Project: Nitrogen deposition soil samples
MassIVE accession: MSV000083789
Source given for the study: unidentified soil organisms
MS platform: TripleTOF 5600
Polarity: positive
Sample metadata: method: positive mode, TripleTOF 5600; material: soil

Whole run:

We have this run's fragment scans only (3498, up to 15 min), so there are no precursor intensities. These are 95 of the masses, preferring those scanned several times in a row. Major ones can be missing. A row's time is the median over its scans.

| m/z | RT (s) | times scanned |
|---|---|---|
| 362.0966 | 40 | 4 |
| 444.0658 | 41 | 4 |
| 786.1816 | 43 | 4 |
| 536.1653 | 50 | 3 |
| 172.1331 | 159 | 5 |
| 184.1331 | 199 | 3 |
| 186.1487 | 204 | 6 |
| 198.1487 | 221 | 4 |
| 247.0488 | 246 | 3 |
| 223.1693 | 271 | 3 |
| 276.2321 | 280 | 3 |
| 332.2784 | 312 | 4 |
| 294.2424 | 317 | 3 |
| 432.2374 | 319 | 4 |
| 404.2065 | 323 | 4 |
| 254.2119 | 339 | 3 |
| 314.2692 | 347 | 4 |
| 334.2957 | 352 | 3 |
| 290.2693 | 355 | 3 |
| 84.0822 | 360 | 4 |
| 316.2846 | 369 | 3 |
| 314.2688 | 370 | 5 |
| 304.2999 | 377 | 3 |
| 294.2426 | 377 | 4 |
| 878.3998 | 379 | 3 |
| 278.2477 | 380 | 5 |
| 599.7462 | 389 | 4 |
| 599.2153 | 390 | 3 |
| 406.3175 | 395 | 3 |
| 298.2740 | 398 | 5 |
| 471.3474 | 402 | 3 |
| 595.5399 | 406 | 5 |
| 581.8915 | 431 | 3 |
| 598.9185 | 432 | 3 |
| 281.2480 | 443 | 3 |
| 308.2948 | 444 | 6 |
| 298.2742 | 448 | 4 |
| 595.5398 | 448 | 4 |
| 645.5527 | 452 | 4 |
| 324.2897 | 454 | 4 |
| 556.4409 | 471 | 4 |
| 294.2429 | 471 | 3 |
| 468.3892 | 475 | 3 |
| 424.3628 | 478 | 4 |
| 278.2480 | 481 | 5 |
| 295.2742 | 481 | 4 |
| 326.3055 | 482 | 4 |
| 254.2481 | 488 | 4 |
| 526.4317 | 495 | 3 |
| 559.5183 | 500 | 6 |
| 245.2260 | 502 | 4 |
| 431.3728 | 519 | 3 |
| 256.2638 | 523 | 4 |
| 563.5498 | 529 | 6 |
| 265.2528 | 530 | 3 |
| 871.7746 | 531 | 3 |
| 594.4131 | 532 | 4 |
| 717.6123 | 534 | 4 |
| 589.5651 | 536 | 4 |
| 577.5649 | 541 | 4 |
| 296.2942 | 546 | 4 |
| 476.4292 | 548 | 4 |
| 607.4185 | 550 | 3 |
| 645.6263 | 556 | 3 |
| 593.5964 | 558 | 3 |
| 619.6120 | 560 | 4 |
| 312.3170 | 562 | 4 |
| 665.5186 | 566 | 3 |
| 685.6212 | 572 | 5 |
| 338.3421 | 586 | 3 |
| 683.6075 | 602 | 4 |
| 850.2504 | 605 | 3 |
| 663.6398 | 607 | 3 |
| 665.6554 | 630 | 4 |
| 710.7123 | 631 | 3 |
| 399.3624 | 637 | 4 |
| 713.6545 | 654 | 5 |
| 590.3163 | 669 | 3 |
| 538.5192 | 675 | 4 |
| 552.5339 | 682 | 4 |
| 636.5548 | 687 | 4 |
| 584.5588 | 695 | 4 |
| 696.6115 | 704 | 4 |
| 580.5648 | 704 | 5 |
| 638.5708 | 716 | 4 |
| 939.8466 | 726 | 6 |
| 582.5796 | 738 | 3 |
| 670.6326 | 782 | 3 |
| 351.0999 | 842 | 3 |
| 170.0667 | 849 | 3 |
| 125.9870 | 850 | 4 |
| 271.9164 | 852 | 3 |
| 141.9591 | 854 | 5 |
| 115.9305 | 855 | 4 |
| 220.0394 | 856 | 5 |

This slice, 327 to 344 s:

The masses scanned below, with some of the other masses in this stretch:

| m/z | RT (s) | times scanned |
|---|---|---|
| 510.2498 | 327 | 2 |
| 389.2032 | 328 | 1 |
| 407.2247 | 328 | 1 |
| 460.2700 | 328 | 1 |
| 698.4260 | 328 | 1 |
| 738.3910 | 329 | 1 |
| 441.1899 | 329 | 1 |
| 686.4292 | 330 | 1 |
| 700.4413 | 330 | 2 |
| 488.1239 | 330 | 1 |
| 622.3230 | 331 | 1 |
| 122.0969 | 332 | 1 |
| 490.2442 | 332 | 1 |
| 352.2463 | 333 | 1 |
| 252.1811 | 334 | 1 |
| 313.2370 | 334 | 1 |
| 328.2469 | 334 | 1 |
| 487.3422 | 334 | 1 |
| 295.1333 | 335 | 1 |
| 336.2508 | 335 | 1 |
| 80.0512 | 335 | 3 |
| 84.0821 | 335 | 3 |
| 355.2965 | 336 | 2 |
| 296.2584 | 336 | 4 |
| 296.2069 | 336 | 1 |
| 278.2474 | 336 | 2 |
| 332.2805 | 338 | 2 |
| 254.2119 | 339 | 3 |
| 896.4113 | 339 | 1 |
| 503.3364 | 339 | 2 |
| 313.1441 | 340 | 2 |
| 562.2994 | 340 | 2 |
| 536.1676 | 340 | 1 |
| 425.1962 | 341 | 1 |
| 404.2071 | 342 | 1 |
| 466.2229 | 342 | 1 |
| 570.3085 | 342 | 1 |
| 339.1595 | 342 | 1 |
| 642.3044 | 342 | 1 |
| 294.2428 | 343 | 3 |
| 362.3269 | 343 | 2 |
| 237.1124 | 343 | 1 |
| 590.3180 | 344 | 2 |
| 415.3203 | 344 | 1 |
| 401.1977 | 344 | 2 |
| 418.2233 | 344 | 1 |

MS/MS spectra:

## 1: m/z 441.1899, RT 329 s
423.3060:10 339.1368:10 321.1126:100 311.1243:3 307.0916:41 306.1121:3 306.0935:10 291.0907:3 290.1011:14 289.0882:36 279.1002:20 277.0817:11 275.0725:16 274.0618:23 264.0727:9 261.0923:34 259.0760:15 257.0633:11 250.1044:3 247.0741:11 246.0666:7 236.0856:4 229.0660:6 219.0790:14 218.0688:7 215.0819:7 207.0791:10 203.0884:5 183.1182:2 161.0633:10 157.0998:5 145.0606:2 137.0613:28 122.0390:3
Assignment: Best ion formula, uncertain: C25H29O7+. A better scan would help confirm this. Confidence 0.81.
Chance of each structure for C25H28O7 [M+H]+:
  COc1cc(C2Oc3c(OC)cc(C=CC=O)cc3C2COC(=O)CC(C)C)ccc1O: 23%
  not listed: 77%
Annotated peaks:
  m/z 339.1368 C24H19O2+
  m/z 321.1126 C20H17O4+
  m/z 279.1002 C18H15O3+
  m/z 261.0923 C18H13O2+
  m/z 257.0633 C11H13O7+
  m/z 247.0741 C17H11O2+
  m/z 229.0660 C17H9O+
  m/z 219.0790 C16H11O+
  m/z 207.0791 C15H11O+
  m/z 157.0998 C12H13+

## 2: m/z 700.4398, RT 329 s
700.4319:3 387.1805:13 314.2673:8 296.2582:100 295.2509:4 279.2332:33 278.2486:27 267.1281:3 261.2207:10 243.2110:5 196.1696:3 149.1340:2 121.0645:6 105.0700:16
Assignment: By mass alone: 105.0700 C8H9+. Formula candidates: C33H67NO12P+ 0.14. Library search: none.

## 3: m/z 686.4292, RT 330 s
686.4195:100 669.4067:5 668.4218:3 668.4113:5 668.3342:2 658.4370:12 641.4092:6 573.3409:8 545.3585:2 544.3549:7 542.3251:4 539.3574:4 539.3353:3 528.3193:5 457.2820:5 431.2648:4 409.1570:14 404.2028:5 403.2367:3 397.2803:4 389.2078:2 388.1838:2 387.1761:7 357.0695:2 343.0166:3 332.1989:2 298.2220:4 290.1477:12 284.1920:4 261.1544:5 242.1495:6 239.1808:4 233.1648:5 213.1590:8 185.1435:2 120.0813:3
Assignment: Losses from the precursor: NH3 to 669.4067, H2O to 668.4218, CO to 658.4370, CH3NO to 641.4092. By mass alone: 120.0813 C8H10N+. Formula: undetermined. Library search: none.

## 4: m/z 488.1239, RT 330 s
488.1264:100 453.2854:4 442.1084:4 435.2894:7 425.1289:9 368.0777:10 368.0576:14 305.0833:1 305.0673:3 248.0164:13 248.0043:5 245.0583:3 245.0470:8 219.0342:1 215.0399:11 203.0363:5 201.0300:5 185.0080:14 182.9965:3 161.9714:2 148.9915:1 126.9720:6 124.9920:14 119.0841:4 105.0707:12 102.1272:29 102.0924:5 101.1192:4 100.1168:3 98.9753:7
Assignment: By mass alone: 105.0707 C8H9+, 102.1272 C6H16N+, 102.0924 C5H12NO+. Formula candidates: C20H26NO11S+ 0.16. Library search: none.

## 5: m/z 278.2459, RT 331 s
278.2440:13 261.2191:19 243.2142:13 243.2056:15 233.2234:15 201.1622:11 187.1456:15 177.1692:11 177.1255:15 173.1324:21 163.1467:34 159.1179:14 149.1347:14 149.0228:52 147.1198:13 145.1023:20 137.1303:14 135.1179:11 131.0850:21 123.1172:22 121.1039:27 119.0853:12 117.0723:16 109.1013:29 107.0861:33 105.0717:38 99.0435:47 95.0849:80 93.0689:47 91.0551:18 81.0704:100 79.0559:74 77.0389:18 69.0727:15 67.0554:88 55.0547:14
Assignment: Composition C18H32NO+; not identified further. Confidence 0.98.
Annotated peaks:
  m/z 261.2191 C18H29O+ loss of NH3
  m/z 201.1622 C15H21+
  m/z 163.1467 C12H19+
  m/z 145.1023 C11H13+
  m/z 135.1179 C10H15+
  m/z 131.0850 C10H11+
  m/z 123.1172 C9H15+
  m/z 119.0853 C9H11+
  m/z 109.1013 C8H13+
  m/z 107.0861 C8H11+
  m/z 95.0849 C7H11+
  m/z 93.0689 C7H9+
  m/z 91.0551 C7H7+
  m/z 81.0704 C6H9+
  m/z 77.0389 C6H5+
  m/z 67.0554 C5H7+
  m/z 55.0547 C4H7+

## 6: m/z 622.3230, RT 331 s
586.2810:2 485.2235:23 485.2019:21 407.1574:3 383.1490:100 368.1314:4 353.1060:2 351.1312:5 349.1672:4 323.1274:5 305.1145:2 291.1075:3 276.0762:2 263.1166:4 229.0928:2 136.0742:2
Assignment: Best ion formula, uncertain: C32H48NO11+. Some main peaks are unassigned, so the spectrum may be mixed.

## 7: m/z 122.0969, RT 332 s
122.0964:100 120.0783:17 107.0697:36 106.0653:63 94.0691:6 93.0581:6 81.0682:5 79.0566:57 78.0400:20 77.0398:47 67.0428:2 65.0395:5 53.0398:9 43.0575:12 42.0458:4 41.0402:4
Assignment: Composition C8H12N+; not identified further. A better scan would help confirm this.

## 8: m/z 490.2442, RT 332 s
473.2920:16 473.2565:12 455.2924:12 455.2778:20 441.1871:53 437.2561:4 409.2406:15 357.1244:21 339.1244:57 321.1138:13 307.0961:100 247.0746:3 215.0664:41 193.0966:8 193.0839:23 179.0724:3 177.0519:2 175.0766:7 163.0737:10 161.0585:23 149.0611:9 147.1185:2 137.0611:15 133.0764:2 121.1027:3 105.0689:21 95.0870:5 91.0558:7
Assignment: Composition C26H36NO8+; not identified further. A better scan would help confirm this. Some main peaks are unassigned, so the spectrum may be mixed.

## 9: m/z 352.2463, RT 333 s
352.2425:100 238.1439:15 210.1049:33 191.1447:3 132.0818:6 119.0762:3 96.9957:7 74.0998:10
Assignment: Best ion formula, uncertain: C18H35NNaO4+. Another ion of the same compound would help confirm this.

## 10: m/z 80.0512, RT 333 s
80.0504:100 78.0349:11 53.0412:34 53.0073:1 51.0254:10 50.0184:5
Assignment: Composition C5H6N+; not identified further.

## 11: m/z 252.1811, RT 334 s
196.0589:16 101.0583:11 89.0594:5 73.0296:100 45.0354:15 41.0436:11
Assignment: Tentatively 2-[2-(2-butoxyethoxy)ethoxy]ethyl formate, CCCCOCCOCCOCCOC=O (C11H22O5, [M+NH4]+). Confidence 0.65. Likely class: Carboxylic acids and derivatives. A better scan would help confirm this.
Chance of each structure for C11H22O5 [M+NH4]+:
  2-[2-(2-butoxyethoxy)ethoxy]ethyl formate, CCCCOCCOCCOCCOC=O: 65%
  not listed: 35%
Annotated peaks:
  m/z 101.0583 C5H9O2+
  m/z 89.0594 C4H9O2+
  m/z 73.0296 C3H5O2+

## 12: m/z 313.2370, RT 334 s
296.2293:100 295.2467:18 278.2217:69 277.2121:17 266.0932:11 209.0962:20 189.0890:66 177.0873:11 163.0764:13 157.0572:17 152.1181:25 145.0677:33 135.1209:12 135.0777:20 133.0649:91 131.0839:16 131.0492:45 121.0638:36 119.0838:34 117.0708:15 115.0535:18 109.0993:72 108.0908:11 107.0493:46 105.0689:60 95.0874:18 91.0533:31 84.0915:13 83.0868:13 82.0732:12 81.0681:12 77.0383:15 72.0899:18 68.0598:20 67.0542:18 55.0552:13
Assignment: Best ion formula, uncertain: C18H33O4+. Some main peaks are unassigned, so the spectrum may be mixed.

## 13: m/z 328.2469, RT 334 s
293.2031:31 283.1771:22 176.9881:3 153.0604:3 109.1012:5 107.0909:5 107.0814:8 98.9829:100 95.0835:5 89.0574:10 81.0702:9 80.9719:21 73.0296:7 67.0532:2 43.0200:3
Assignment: Best ion formula, uncertain: C18H34NO4+. A better scan would help confirm this. Some main peaks are unassigned, so the spectrum may be mixed.

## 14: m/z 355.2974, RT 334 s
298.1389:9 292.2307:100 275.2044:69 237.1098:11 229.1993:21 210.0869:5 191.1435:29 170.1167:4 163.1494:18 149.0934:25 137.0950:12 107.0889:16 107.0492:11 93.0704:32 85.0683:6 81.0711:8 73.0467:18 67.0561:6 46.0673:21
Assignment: By mass alone: 163.1494 C12H19+, 93.0704 C7H9+, 81.0711 C6H9+. Formula: undetermined. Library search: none.

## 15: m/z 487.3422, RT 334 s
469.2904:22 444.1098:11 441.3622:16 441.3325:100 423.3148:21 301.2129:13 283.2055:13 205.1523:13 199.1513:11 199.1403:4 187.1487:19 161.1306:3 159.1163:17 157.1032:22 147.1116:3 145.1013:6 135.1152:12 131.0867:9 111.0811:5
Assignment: Best ion formula, uncertain: C30H47O5+. Confidence 0.81.
Annotated peaks:
  m/z 441.3325 C29H45O3+ loss of CH2O2
  m/z 283.2055 C20H27O+
  m/z 187.1487 C14H19+
  m/z 159.1163 C12H15+
  m/z 145.1013 C11H13+
  m/z 131.0867 C10H11+
  m/z 111.0811 C7H11O+

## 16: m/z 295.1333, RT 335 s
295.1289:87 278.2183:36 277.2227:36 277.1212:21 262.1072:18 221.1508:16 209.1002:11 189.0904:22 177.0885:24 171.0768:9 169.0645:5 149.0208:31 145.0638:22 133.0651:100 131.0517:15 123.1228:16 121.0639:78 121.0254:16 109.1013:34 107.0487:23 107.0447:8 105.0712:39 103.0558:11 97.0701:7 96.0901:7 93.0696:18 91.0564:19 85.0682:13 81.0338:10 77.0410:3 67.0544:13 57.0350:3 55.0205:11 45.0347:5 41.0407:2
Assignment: Losses from the precursor: H2O to 277.1212. By mass alone: 109.1013 C8H13+, 67.0544 C5H7+. Formula: undetermined. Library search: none.

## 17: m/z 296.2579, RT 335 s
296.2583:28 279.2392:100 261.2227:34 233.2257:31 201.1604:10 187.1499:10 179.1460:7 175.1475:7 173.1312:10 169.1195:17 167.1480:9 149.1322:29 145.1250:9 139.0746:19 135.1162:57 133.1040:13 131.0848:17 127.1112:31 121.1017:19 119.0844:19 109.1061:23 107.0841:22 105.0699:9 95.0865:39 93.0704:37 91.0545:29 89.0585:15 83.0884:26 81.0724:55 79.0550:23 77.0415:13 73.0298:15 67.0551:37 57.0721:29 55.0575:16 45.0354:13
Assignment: Composition C18H34NO2+; not identified further. Confidence 1.00.
Annotated peaks:
  m/z 296.2583 C18H34NO2+ precursor
  m/z 261.2227 C18H29O+ loss of H2O + NH3
  m/z 233.2257 C17H29+ loss of CH5NO2
  m/z 149.1322 C11H17+
  m/z 139.0746 C8H11O2+
  m/z 135.1162 C10H15+
  m/z 131.0848 C10H11+
  m/z 127.1112 C8H15O+
  m/z 121.1017 C9H13+
  m/z 119.0844 C9H11+
  m/z 107.0841 C8H11+
  m/z 105.0699 C8H9+
  m/z 95.0865 C7H11+
  m/z 93.0704 C7H9+
  m/z 91.0545 C7H7+
  m/z 79.0550 C6H7+
  m/z 73.0298 C3H5O2+
  m/z 67.0551 C5H7+

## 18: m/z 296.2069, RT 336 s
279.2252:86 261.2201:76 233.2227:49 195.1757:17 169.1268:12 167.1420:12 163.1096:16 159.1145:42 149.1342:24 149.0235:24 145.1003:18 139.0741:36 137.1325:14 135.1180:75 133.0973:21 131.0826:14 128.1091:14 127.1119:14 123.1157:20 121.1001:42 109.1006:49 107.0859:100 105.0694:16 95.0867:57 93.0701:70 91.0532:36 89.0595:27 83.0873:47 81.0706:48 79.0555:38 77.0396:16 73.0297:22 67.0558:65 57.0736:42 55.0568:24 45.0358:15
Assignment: By mass alone: 137.1325 C10H17+, 135.1180 C10H15+, 107.0859 C8H11+, 95.0867 C7H11+, 93.0701 C7H9+, 89.0595 C4H9O2+, 81.0706 C6H9+, 79.0555 C6H7+, 77.0396 C6H5+, 73.0297 C3H5O2+. Formula: undetermined. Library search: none.

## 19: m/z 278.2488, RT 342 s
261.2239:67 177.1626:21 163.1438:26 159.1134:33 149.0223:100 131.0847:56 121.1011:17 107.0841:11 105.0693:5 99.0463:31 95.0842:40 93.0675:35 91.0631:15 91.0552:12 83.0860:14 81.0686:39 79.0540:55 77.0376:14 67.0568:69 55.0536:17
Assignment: Best ion formula, uncertain: C18H32NO+.

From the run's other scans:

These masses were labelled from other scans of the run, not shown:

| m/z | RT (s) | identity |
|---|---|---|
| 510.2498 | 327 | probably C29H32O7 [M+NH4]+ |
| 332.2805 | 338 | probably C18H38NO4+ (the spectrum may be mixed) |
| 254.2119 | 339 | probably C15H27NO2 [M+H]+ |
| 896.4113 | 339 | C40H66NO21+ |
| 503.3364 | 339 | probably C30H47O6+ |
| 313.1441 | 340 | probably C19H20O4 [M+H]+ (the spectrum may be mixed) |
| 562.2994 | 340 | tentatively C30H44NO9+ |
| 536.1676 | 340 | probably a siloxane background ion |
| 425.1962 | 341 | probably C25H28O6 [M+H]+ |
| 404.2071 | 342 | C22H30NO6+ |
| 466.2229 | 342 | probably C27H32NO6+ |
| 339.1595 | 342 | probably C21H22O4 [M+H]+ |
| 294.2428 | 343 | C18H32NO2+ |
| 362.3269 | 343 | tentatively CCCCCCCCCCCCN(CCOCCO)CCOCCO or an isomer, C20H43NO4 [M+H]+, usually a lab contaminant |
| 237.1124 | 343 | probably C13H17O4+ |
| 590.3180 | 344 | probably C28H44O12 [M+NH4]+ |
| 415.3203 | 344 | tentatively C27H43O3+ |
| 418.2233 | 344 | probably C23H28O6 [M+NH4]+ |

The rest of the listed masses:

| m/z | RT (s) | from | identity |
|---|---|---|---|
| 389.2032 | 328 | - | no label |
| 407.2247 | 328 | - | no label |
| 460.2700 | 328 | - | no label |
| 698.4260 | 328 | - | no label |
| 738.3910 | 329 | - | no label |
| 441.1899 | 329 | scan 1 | tentatively C25H29O7+ |
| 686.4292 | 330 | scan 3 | no label |
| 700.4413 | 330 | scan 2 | no label |
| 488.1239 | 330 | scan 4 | no label |
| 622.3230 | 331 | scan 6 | tentatively C32H48NO11+ (the spectrum may be mixed) |
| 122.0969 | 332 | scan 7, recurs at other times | probably C8H12N+ (perhaps background, or a peak's tail) |
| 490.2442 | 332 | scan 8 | probably C26H36NO8+ (the spectrum may be mixed) |
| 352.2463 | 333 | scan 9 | tentatively C18H35NNaO4+ |
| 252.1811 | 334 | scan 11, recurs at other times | tentatively 2-[2-(2-butoxyethoxy)ethoxy]ethyl formate, C11H22O5 [M+NH4]+, usually a lab contaminant (perhaps background, or a peak's tail) |
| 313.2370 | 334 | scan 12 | tentatively C18H33O4+ (the spectrum may be mixed) |
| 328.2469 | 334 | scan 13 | tentatively C18H34NO4+ (the spectrum may be mixed) |
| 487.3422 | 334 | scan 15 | tentatively C30H47O5+ |
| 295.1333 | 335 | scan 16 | no label |
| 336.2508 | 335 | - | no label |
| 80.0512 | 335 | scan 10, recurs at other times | probably C5H6N+ (perhaps background, or a peak's tail) |
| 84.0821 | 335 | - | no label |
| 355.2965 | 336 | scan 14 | no label |
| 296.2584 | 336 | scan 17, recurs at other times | C18H34NO2+ (perhaps background, or a peak's tail) |
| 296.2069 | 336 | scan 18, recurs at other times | no label (perhaps background, or a peak's tail) |
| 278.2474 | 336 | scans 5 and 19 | C18H32NO+ |
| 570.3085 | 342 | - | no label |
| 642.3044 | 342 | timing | probably [2M+NH4]+ of the molecule that gives 313.1441 (C19H20O4) |
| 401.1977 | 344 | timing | probably [M+H]+ of the molecule that gives 418.2233 (C23H28O6) |

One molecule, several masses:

- At 340 s, 2 masses probably come from one molecule, C19H20O4: 313.1441 [M+H]+ and 642.3044 [2M+NH4]+.
- At 344 s, 2 masses probably come from one molecule, C23H28O6: 418.2233 [M+NH4]+ and 401.1977 [M+H]+.